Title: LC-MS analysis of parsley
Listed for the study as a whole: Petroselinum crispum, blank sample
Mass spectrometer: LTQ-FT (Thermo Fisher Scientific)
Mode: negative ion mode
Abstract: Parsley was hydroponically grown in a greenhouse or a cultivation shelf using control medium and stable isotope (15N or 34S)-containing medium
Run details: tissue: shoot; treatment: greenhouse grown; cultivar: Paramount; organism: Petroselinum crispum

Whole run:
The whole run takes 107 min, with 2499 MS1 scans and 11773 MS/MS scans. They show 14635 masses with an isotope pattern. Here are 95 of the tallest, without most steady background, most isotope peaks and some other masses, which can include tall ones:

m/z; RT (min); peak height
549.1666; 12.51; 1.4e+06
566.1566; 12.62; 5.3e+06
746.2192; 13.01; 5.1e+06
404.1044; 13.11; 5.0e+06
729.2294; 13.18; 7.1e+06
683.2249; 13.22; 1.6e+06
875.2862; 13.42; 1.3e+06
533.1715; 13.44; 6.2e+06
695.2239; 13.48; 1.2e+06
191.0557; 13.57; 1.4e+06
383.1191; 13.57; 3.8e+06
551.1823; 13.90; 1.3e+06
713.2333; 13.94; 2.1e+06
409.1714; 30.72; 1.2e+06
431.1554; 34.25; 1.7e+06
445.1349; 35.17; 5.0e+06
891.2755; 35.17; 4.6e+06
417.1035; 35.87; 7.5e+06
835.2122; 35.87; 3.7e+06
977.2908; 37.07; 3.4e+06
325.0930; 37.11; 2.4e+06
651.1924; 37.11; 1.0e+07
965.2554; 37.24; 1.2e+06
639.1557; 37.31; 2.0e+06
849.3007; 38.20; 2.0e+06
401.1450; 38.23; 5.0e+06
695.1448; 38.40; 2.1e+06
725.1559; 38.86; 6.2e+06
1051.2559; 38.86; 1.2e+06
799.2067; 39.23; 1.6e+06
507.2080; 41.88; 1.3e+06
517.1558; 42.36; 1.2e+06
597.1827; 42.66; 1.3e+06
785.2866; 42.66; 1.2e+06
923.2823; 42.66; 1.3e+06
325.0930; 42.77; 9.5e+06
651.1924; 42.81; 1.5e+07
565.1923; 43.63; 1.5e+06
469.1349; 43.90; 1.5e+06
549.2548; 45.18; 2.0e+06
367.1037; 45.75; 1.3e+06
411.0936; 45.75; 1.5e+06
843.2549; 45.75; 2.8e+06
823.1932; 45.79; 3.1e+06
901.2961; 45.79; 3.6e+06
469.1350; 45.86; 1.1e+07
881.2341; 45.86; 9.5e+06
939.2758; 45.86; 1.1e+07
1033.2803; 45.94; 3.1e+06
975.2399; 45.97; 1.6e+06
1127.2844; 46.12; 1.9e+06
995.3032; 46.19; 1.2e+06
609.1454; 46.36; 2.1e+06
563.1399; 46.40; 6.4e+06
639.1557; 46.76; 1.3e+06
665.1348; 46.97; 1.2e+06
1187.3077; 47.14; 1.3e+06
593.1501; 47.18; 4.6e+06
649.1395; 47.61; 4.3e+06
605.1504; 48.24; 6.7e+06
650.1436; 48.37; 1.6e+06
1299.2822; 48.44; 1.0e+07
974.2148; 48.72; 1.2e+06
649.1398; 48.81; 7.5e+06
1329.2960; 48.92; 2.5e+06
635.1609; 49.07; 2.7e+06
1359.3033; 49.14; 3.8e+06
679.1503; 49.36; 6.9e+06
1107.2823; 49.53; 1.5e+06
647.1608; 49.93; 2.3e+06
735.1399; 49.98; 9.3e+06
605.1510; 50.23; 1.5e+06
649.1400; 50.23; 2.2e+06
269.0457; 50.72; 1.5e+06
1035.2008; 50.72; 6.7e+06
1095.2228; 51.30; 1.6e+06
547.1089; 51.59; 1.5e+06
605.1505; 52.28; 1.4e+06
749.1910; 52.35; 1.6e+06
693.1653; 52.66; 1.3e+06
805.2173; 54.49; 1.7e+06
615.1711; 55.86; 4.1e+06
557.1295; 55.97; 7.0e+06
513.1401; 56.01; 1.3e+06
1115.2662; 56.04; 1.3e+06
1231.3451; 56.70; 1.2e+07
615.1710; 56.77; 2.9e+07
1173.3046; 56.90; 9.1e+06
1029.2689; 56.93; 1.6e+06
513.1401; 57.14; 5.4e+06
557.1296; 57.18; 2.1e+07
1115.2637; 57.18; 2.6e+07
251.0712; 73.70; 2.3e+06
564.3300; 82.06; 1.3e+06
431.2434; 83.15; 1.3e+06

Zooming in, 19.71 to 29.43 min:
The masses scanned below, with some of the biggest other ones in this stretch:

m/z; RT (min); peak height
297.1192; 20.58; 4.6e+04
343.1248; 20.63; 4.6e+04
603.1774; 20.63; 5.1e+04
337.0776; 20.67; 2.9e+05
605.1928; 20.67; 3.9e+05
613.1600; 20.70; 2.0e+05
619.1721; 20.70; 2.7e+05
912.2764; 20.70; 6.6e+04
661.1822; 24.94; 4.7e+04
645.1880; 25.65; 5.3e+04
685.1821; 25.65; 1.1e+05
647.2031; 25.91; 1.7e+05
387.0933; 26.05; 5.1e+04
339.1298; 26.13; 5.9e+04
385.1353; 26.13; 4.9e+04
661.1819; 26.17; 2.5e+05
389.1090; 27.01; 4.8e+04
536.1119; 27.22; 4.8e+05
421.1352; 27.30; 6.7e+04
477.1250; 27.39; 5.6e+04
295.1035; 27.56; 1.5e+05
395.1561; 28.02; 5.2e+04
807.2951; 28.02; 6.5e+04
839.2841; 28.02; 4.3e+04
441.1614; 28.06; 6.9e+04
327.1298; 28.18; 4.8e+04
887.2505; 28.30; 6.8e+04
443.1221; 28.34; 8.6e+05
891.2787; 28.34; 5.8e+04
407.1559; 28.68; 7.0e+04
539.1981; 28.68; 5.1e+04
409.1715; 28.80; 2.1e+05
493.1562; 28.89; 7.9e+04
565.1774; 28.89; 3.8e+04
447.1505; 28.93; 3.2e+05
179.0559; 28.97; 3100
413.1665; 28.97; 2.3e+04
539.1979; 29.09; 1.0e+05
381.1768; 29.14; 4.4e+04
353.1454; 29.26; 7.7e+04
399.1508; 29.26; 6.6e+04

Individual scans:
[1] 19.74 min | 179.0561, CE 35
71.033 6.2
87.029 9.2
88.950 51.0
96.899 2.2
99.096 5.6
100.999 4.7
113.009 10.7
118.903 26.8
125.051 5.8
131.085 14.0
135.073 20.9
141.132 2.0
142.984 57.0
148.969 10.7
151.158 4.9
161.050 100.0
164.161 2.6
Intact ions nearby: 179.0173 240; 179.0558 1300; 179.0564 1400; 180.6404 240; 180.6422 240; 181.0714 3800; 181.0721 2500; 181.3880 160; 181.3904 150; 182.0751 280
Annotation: C6H11O6-; most likely C6H12O6 as [M-H]-. No structure assigned. Some main peaks are unassigned, so the spectrum may be mixed. The spectrum may be mixed.

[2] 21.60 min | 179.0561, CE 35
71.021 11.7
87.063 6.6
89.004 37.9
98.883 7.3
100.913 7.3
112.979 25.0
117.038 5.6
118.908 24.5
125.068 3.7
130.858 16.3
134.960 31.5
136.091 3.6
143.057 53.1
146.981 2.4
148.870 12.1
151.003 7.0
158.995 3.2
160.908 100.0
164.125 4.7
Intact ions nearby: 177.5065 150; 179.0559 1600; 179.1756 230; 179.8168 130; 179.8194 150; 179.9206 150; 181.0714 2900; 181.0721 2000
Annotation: Tentative composition C6H11O6-. Some main peaks are unassigned, so the spectrum may be mixed.

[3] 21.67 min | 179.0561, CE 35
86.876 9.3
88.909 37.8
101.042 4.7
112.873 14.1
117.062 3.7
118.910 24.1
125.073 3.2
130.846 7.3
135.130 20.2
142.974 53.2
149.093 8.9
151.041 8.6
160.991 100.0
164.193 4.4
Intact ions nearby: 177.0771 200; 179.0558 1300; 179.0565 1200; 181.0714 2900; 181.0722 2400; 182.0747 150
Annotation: Tentative composition C6H11O6-. This scan alone may not settle the call. Some main peaks are unassigned, so the spectrum may be mixed.

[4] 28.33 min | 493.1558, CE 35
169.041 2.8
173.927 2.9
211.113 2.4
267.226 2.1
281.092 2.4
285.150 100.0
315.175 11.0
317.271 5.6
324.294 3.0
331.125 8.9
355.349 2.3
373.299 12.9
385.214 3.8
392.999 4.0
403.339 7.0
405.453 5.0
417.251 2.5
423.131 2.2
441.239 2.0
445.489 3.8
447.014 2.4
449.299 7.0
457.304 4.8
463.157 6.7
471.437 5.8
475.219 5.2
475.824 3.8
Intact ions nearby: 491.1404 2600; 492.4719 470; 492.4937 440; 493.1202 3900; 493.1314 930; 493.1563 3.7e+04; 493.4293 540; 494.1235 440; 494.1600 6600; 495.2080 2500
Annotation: Unassigned.

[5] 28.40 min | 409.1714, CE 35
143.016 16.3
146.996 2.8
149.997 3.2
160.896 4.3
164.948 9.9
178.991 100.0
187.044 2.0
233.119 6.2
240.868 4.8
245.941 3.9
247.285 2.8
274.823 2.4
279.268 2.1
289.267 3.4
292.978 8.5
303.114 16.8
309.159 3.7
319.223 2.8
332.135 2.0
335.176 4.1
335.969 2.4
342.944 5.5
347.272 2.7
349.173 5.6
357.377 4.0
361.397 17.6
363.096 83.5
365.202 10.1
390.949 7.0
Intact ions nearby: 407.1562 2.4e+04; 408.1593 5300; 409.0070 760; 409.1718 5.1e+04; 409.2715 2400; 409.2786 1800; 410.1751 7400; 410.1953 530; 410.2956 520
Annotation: Tentative composition C17H29O11-. This scan alone may not settle the call. Some main peaks are unassigned, so the spectrum may be mixed.

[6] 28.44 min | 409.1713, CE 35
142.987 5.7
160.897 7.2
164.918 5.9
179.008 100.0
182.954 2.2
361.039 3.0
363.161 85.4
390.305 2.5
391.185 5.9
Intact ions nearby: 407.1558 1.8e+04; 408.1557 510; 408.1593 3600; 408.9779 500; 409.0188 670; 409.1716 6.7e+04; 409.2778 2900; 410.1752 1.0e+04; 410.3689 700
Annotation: Tentative composition C17H29O11-. This scan alone may not settle the call. Some main peaks are unassigned, so the spectrum may be mixed.

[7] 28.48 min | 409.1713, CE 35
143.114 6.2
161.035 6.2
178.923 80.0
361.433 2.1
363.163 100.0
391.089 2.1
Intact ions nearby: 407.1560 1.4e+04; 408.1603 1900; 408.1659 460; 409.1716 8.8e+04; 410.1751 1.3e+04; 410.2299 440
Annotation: Tentative composition C17H29O11-. This scan alone may not settle the call.

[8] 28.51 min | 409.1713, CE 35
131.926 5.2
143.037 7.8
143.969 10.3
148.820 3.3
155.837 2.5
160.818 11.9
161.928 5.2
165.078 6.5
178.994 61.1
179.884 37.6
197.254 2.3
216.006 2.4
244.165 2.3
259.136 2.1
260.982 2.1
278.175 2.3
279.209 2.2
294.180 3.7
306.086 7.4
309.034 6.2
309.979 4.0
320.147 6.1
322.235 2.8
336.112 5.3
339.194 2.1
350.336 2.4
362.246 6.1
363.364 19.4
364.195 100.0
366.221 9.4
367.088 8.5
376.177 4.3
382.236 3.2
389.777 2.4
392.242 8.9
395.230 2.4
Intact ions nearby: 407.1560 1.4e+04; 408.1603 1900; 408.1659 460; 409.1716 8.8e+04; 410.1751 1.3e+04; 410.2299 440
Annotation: Tentative composition C17H29O11-. This scan alone may not settle the call. Some main peaks are unassigned, so the spectrum may be mixed.

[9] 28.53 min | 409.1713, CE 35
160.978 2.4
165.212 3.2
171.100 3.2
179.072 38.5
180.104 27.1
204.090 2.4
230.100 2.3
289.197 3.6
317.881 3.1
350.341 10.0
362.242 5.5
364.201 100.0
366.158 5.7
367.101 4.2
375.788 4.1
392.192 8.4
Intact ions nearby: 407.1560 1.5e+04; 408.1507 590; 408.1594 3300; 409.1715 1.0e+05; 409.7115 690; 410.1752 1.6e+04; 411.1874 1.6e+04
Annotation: Tentative composition C17H29O11-. This scan alone may not settle the call. Some main peaks are unassigned, so the spectrum may be mixed.

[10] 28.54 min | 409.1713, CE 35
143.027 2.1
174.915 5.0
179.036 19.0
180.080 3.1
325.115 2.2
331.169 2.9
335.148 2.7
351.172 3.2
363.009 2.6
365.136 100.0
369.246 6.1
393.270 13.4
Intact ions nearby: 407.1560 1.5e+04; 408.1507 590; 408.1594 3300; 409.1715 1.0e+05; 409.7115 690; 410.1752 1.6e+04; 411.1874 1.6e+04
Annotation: Tentative composition C17H29O11-. This scan alone may not settle the call. Some main peaks are unassigned, so the spectrum may be mixed.

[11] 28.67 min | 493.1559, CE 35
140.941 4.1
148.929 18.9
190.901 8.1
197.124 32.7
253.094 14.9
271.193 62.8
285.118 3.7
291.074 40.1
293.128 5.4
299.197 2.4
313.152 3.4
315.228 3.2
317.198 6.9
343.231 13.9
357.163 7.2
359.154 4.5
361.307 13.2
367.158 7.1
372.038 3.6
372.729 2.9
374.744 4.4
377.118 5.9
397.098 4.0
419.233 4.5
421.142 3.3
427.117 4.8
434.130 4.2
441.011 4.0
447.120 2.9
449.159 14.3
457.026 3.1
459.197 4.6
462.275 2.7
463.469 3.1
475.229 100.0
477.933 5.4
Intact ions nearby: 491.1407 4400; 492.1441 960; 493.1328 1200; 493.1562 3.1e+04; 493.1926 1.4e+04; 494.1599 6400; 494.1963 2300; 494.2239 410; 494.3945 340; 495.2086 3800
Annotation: Tentative composition C20H29O14-. This scan alone may not settle the call. Some main peaks are unassigned, so the spectrum may be mixed.

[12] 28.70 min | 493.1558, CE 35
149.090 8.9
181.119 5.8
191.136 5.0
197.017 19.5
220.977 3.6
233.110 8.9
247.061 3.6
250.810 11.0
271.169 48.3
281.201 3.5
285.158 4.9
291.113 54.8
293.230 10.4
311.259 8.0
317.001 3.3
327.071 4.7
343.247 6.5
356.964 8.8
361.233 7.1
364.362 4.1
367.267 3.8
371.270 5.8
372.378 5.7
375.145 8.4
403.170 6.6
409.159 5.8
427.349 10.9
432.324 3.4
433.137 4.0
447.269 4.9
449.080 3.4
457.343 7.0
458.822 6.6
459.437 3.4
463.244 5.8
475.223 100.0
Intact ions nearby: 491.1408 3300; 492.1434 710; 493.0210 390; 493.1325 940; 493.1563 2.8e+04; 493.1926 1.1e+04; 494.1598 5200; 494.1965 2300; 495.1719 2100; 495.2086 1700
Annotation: Tentative composition C20H29O14-. This scan alone may not settle the call. Some main peaks are unassigned, so the spectrum may be mixed.

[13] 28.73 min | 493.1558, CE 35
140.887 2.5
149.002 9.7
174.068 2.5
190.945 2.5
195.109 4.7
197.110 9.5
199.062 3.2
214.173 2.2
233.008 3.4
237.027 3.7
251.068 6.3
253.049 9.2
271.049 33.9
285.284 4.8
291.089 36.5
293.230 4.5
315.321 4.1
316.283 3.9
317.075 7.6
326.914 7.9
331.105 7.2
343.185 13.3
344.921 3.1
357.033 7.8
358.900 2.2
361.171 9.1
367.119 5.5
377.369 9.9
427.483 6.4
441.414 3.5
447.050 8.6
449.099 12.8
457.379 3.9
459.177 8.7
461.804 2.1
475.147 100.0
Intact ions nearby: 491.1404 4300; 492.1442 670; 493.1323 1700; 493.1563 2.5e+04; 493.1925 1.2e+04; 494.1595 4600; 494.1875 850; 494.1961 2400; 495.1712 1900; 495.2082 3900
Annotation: Tentative composition C20H29O14-. This scan alone may not settle the call.
Peak formulas, by exact mass: 331.105: C14H19O9- | 357.033: C10H13O14- | 475.147: C20H27O13- (loss of H2O)

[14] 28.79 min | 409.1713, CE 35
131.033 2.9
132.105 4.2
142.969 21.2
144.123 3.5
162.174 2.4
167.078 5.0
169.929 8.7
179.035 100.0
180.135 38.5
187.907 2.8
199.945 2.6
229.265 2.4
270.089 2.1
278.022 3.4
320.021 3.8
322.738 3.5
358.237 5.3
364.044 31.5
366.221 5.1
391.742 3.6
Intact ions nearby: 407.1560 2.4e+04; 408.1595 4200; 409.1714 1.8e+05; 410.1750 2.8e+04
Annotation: Tentative composition C17H29O11-. This scan alone may not settle the call.
Peak formulas, by exact mass: 179.035: C9H7O4-

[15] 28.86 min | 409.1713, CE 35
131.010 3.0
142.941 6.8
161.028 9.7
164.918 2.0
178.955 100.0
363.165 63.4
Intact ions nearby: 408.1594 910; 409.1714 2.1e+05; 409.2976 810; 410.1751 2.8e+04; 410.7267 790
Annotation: Tentative composition C17H29O11-. Some main peaks are unassigned, so the spectrum may be mixed.

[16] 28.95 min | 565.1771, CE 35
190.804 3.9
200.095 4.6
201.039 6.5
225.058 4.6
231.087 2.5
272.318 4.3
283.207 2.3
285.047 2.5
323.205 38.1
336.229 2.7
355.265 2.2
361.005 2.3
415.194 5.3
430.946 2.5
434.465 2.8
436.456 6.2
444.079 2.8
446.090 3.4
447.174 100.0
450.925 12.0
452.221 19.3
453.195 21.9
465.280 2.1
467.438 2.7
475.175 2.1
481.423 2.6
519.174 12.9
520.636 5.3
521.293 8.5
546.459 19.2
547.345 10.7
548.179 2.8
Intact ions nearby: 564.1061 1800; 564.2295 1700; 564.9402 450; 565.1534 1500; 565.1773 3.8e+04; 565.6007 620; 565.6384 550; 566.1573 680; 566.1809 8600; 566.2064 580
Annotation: Tentative composition C23H33O16-. This scan alone may not settle the call.

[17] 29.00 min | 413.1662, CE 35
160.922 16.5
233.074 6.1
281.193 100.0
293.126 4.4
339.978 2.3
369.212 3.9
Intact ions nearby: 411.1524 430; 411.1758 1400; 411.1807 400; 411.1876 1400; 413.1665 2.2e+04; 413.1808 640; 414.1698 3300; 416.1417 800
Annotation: Tentative composition C16H29O12-. This ion alone may not settle the call. Some main peaks are unassigned, so the spectrum may be mixed.

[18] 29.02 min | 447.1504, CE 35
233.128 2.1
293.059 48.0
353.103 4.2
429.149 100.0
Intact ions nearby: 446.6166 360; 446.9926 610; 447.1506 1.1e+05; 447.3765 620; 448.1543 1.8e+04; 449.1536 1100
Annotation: Tentative composition C19H27O12-. This ion alone may not settle the call. Some main peaks are unassigned, so the spectrum may be mixed.

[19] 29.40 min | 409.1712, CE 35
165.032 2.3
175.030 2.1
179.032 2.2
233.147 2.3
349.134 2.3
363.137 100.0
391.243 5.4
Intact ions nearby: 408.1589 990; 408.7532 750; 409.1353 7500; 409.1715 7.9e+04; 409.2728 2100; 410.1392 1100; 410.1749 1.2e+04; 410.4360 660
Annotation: Ion formula C17H29O11-; adduct and structure open. This scan alone may not settle the call. Some main peaks are unassigned, so the spectrum may be mixed.

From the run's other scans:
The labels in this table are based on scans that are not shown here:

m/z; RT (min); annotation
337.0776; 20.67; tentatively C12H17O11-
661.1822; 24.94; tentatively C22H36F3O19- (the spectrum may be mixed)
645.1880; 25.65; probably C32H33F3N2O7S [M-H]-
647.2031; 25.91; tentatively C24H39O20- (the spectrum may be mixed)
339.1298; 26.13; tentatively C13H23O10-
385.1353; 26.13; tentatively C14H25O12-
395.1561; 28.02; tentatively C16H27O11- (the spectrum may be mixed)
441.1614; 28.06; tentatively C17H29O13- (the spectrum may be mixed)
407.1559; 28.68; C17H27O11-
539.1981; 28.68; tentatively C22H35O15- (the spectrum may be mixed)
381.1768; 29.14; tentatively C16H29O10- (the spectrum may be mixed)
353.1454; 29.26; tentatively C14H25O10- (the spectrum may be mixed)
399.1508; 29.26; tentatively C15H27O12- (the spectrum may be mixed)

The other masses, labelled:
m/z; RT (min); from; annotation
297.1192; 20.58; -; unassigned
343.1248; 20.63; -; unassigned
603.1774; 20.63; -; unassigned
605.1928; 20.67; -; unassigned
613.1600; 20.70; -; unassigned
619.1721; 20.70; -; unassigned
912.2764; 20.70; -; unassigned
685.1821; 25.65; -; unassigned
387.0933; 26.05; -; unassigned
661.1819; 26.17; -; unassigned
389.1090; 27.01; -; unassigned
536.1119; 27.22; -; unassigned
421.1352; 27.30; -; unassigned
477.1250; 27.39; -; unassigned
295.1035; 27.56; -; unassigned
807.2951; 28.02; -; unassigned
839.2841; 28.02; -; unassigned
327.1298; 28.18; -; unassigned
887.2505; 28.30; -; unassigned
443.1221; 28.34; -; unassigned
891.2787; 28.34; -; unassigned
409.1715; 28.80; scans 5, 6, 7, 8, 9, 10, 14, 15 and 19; tentatively C17H29O11- (the spectrum may be mixed)
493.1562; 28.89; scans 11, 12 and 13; tentatively C20H29O14- (the spectrum may be mixed)
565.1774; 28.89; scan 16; tentatively C23H33O16-
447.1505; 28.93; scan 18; tentatively C19H27O12- (the spectrum may be mixed)
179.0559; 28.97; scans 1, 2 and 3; probably C6H12O6 [M-H]- (the spectrum may be mixed)
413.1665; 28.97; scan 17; tentatively C16H29O12- (the spectrum may be mixed)
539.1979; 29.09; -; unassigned